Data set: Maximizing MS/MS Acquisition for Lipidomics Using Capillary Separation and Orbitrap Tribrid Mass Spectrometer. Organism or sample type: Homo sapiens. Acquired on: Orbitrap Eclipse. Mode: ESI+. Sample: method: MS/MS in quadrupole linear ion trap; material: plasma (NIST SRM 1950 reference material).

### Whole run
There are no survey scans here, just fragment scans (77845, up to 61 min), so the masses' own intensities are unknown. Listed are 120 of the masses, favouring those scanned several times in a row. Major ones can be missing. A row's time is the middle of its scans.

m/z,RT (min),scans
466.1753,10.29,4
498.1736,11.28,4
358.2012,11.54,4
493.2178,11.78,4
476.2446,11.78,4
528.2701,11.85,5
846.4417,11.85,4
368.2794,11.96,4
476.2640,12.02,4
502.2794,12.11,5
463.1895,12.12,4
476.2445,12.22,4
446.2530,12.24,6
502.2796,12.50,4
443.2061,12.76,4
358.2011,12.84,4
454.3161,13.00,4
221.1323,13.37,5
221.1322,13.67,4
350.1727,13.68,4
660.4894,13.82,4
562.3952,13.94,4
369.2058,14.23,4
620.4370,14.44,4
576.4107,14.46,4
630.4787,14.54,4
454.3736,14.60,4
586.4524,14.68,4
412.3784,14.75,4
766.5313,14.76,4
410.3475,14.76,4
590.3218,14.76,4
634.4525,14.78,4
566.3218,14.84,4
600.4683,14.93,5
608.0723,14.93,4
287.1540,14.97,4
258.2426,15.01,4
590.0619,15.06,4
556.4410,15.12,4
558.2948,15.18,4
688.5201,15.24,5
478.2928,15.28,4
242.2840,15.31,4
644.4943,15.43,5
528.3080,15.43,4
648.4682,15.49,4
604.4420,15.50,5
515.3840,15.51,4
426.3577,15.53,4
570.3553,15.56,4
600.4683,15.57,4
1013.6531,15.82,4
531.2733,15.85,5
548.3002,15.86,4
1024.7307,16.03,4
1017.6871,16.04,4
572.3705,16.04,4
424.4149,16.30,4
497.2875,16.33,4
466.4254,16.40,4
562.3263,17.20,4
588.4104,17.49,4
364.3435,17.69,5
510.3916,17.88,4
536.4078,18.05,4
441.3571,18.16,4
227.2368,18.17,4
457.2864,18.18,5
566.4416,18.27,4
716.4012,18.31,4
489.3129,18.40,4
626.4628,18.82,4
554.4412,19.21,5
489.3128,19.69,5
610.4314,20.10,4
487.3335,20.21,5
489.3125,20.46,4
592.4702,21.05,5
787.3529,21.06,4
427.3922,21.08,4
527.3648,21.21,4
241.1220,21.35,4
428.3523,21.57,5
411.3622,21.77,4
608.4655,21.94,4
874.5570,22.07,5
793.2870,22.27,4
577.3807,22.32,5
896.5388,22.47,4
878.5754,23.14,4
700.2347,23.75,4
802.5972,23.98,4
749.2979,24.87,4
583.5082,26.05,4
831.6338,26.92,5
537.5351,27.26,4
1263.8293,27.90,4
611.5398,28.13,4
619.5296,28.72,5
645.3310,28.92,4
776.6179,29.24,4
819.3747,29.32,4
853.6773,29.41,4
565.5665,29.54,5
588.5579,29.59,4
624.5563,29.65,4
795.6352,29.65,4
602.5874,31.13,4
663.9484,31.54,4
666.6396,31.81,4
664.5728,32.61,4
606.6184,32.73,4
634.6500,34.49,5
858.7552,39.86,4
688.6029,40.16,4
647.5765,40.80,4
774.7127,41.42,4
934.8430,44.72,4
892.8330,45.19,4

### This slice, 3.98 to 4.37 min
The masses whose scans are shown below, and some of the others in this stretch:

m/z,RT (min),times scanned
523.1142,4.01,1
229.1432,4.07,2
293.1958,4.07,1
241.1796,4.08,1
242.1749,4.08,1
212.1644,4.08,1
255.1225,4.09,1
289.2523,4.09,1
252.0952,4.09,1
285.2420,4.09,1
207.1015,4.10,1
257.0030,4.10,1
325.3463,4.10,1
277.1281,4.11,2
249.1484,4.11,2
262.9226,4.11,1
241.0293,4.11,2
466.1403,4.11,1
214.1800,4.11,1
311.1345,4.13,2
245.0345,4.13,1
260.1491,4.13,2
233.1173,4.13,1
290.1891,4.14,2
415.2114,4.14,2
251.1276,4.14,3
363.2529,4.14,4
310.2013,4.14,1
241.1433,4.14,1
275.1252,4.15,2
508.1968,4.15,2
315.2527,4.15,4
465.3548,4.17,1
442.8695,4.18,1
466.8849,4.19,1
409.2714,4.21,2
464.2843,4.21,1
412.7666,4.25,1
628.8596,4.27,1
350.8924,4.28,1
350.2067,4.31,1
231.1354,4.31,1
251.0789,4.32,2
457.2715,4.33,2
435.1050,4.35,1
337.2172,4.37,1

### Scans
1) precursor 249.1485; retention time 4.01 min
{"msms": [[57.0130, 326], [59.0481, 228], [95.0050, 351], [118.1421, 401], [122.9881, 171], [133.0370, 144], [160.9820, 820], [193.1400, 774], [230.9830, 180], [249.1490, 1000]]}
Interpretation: No confident match or formula.

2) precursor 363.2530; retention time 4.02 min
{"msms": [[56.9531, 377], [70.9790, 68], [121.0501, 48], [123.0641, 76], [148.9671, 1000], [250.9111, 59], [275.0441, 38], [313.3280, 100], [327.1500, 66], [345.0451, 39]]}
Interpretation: Ion formula probably C22H35O4+. Much of the strong signal is not assigned to this ion.

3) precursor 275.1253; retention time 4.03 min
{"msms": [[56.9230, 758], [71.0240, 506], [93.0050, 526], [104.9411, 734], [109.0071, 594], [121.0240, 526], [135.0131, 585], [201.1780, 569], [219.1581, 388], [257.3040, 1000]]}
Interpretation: No annotation.

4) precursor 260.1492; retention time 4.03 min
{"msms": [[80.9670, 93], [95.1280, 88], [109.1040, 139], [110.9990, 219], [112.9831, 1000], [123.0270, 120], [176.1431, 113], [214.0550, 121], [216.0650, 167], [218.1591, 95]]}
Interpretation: Ion formula probably C12H22NO5+. Much of the strong signal is not assigned to this ion.

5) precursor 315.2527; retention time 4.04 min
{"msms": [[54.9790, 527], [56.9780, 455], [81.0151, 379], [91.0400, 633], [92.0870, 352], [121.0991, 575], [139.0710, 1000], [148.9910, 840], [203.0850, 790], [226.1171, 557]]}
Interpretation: Ion formula probably C18H35O4+. A better scan would help confirm this. Much of the strong signal is not assigned to this ion.

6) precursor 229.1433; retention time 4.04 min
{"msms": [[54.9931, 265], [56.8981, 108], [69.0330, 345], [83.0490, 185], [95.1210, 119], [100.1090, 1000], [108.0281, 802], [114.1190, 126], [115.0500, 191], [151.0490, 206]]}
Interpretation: Unknown.

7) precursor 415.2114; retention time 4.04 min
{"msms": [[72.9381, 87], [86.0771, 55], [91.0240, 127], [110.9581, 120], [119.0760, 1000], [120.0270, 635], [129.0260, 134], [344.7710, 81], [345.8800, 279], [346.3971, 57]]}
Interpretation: The ion is C24H31O6+. A better scan would help confirm this. Much of the strong signal is not assigned to this ion.

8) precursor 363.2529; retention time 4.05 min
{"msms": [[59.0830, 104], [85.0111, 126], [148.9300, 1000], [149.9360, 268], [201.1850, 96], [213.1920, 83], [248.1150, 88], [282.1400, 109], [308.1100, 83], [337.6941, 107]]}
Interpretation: Ion formula probably C22H35O4+. Much of the strong signal is not assigned to this ion.

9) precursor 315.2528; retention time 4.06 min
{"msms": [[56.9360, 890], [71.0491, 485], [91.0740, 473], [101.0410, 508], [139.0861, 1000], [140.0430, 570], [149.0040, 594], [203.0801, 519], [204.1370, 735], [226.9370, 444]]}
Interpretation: Ion formula probably C18H35O4+. Much of the strong signal is not assigned to this ion.

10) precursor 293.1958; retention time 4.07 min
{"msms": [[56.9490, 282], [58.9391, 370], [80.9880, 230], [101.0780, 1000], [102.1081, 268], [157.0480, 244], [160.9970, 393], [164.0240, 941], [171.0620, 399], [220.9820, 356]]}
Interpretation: No confident match or formula.

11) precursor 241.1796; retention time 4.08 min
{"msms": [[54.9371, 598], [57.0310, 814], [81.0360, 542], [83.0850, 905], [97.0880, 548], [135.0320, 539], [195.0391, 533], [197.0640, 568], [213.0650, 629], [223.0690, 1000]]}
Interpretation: No annotation.

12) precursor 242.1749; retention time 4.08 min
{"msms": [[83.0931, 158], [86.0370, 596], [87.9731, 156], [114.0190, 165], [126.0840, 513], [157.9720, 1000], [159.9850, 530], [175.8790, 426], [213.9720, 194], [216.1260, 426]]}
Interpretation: Ion formula probably C13H24NO3+. A better scan would help confirm this. Much of the strong signal is not assigned to this ion.

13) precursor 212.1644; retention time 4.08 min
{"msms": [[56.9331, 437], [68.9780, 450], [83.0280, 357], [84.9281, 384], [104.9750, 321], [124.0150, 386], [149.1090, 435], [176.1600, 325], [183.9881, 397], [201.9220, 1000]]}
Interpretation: Ion formula probably C12H22NO2+.

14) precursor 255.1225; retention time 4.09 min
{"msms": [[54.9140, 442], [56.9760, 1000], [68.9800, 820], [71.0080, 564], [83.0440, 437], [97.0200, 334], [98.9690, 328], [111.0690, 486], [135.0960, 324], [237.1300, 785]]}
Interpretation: Not annotated.

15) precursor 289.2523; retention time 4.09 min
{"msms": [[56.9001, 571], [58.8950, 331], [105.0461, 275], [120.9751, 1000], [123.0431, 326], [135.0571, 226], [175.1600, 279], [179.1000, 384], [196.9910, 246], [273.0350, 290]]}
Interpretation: Unassigned.

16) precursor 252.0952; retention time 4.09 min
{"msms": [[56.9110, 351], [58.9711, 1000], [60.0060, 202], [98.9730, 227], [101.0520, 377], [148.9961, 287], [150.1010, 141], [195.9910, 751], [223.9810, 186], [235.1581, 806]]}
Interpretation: Unassigned.

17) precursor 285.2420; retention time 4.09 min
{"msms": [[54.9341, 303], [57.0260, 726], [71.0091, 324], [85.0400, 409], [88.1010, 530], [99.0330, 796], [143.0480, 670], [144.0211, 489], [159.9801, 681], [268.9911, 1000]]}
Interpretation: No annotation.

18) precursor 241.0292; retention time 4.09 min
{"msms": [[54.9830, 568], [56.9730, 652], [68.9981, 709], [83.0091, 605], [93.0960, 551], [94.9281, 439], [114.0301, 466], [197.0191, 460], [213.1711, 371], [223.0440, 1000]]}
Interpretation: Ion formula probably C12H10NaO2S+. This ion alone may not settle the call. Much of the strong signal is not assigned to this ion.

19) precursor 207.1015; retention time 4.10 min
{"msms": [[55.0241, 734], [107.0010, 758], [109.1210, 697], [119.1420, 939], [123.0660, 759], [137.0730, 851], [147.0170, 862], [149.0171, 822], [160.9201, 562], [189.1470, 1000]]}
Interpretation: Ion formula probably C12H15O3+. This ion alone may not settle the call. Much of the strong signal is not assigned to this ion.

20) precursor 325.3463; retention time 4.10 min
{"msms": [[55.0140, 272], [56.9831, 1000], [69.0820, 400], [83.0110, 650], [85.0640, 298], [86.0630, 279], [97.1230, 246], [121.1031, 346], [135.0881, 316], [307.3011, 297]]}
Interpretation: Unknown.

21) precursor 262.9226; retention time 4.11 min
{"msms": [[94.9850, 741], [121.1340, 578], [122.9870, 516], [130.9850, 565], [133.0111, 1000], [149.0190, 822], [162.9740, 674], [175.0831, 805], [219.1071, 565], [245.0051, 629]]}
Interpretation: No annotation.

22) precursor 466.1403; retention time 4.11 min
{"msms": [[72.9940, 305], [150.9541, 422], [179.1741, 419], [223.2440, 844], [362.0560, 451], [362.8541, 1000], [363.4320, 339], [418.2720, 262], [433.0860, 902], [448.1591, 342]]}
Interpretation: Unknown.

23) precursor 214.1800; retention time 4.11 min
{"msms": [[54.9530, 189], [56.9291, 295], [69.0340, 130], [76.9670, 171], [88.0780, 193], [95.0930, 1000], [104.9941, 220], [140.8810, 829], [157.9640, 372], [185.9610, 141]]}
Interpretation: Ion formula probably C12H24NO2+.

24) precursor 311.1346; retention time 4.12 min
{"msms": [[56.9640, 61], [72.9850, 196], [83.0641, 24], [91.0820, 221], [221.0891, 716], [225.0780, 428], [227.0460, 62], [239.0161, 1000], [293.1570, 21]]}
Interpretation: Reads as siloxane background ion. A better scan would help confirm this.

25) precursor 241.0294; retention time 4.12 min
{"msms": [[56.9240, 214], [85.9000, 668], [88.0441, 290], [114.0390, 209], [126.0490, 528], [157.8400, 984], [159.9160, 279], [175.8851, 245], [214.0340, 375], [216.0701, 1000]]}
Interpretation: Ion formula probably C12H10NaO2S+. This ion alone may not settle the call. Much of the strong signal is not assigned to this ion.

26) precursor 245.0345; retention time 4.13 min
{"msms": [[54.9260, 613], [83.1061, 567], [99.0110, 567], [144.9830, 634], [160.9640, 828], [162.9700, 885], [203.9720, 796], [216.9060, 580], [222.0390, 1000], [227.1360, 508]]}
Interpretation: Unassigned.

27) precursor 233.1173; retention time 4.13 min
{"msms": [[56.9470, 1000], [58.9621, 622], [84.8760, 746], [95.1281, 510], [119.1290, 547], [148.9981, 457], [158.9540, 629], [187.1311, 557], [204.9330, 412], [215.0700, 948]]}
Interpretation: Ion formula probably C14H17O3+. This ion alone may not settle the call. Much of the strong signal is not assigned to this ion.

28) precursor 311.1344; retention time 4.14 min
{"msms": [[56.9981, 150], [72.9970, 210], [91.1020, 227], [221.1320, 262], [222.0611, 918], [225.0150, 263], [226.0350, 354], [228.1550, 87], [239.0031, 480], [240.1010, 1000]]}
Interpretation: Reads as siloxane background ion. A better scan would help confirm this.

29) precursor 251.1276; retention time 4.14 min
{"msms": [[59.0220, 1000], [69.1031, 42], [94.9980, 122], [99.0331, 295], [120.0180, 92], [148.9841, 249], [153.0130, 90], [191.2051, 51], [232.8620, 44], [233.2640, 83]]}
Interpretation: The ion is C14H19O4+. A better scan would help confirm this. Much of the strong signal is not assigned to this ion.

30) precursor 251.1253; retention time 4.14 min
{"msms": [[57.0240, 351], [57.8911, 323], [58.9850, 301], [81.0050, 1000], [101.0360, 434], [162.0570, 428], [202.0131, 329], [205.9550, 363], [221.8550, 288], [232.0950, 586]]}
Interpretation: Ion formula probably C12H20NaO4+. This ion alone may not settle the call. Much of the strong signal is not assigned to this ion.

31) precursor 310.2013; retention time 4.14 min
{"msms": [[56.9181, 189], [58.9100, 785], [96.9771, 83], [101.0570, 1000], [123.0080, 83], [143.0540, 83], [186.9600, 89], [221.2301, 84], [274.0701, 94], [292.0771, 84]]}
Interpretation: Ion formula probably C17H28NO4+. Much of the strong signal is not assigned to this ion.

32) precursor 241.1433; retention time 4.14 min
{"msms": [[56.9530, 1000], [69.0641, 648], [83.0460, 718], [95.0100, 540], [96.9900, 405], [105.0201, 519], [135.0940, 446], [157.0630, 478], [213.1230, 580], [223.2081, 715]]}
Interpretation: Not annotated.

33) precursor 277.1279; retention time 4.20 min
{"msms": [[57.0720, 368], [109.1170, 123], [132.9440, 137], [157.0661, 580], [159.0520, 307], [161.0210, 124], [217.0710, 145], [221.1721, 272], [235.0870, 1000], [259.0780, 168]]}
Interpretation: Ion formula probably C12H21O7+. A better scan would help confirm this. Much of the strong signal is not assigned to this ion.

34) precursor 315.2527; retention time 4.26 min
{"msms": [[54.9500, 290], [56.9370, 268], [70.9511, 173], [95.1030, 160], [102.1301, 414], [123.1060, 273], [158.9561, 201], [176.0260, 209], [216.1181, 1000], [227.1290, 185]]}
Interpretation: Ion formula probably C18H35O4+. A better scan would help confirm this. Much of the strong signal is not assigned to this ion.

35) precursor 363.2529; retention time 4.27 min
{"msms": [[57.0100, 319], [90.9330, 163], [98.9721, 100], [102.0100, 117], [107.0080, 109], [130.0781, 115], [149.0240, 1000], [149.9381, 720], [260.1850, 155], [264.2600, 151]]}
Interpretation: Ion formula probably C22H35O4+. Much of the strong signal is not assigned to this ion.

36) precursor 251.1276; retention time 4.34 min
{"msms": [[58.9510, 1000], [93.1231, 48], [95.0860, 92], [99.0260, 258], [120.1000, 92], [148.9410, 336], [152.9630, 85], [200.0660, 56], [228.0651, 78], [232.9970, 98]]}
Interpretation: The ion is C14H19O4+. A better scan would help confirm this. Much of the strong signal is not assigned to this ion.

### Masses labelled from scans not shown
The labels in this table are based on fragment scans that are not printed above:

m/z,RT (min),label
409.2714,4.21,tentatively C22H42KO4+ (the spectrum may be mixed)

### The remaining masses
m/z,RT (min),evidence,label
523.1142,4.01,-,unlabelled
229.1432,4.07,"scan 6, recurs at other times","unlabelled (perhaps background, or a peak's tail)"
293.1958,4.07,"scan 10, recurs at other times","unlabelled (perhaps background, or a peak's tail)"
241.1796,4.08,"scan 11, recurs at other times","unlabelled (perhaps background, or a peak's tail)"
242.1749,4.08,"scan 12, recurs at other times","tentatively C13H24NO3+ (the spectrum may be mixed) (perhaps background, or a peak's tail)"
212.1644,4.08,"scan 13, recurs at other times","tentatively C12H22NO2+ (perhaps background, or a peak's tail)"
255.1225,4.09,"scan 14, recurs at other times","unlabelled (perhaps background, or a peak's tail)"
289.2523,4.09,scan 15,unlabelled
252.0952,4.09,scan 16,unlabelled
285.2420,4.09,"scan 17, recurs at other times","unlabelled (perhaps background, or a peak's tail)"
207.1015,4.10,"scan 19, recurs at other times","tentatively C12H15O3+ (the spectrum may be mixed) (perhaps background, or a peak's tail)"
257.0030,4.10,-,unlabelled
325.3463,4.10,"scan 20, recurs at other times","unlabelled (perhaps background, or a peak's tail)"
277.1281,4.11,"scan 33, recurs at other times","tentatively C12H21O7+ (the spectrum may be mixed) (perhaps background, or a peak's tail)"
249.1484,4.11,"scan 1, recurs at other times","unlabelled (perhaps background, or a peak's tail)"
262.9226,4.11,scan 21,unlabelled
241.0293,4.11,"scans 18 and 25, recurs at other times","tentatively C12H10NaO2S+ (the spectrum may be mixed) (perhaps background, or a peak's tail)"
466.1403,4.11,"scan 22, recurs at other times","unlabelled (perhaps background, or a peak's tail)"
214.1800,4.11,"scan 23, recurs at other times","tentatively C12H24NO2+ (perhaps background, or a peak's tail)"
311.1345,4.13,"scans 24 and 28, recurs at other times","probably a siloxane background ion (perhaps background, or a peak's tail)"
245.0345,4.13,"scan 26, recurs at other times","unlabelled (perhaps background, or a peak's tail)"
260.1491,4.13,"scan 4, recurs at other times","tentatively C12H22NO5+ (the spectrum may be mixed) (perhaps background, or a peak's tail)"
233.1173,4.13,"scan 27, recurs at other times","tentatively C14H17O3+ (the spectrum may be mixed) (perhaps background, or a peak's tail)"
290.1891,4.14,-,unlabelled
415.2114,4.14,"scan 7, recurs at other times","probably C24H31O6+ (the spectrum may be mixed) (perhaps background, or a peak's tail)"
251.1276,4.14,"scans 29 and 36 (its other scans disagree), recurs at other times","probably C14H19O4+ (the spectrum may be mixed) (perhaps background, or a peak's tail)"
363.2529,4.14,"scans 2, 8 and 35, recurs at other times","tentatively C22H35O4+ (the spectrum may be mixed) (perhaps background, or a peak's tail)"
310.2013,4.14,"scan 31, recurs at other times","tentatively C17H28NO4+ (the spectrum may be mixed) (perhaps background, or a peak's tail)"
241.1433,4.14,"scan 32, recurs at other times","unlabelled (perhaps background, or a peak's tail)"
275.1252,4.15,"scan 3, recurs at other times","unlabelled (perhaps background, or a peak's tail)"
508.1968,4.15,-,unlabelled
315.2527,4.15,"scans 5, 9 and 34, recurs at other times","tentatively C18H35O4+ (the spectrum may be mixed) (perhaps background, or a peak's tail)"
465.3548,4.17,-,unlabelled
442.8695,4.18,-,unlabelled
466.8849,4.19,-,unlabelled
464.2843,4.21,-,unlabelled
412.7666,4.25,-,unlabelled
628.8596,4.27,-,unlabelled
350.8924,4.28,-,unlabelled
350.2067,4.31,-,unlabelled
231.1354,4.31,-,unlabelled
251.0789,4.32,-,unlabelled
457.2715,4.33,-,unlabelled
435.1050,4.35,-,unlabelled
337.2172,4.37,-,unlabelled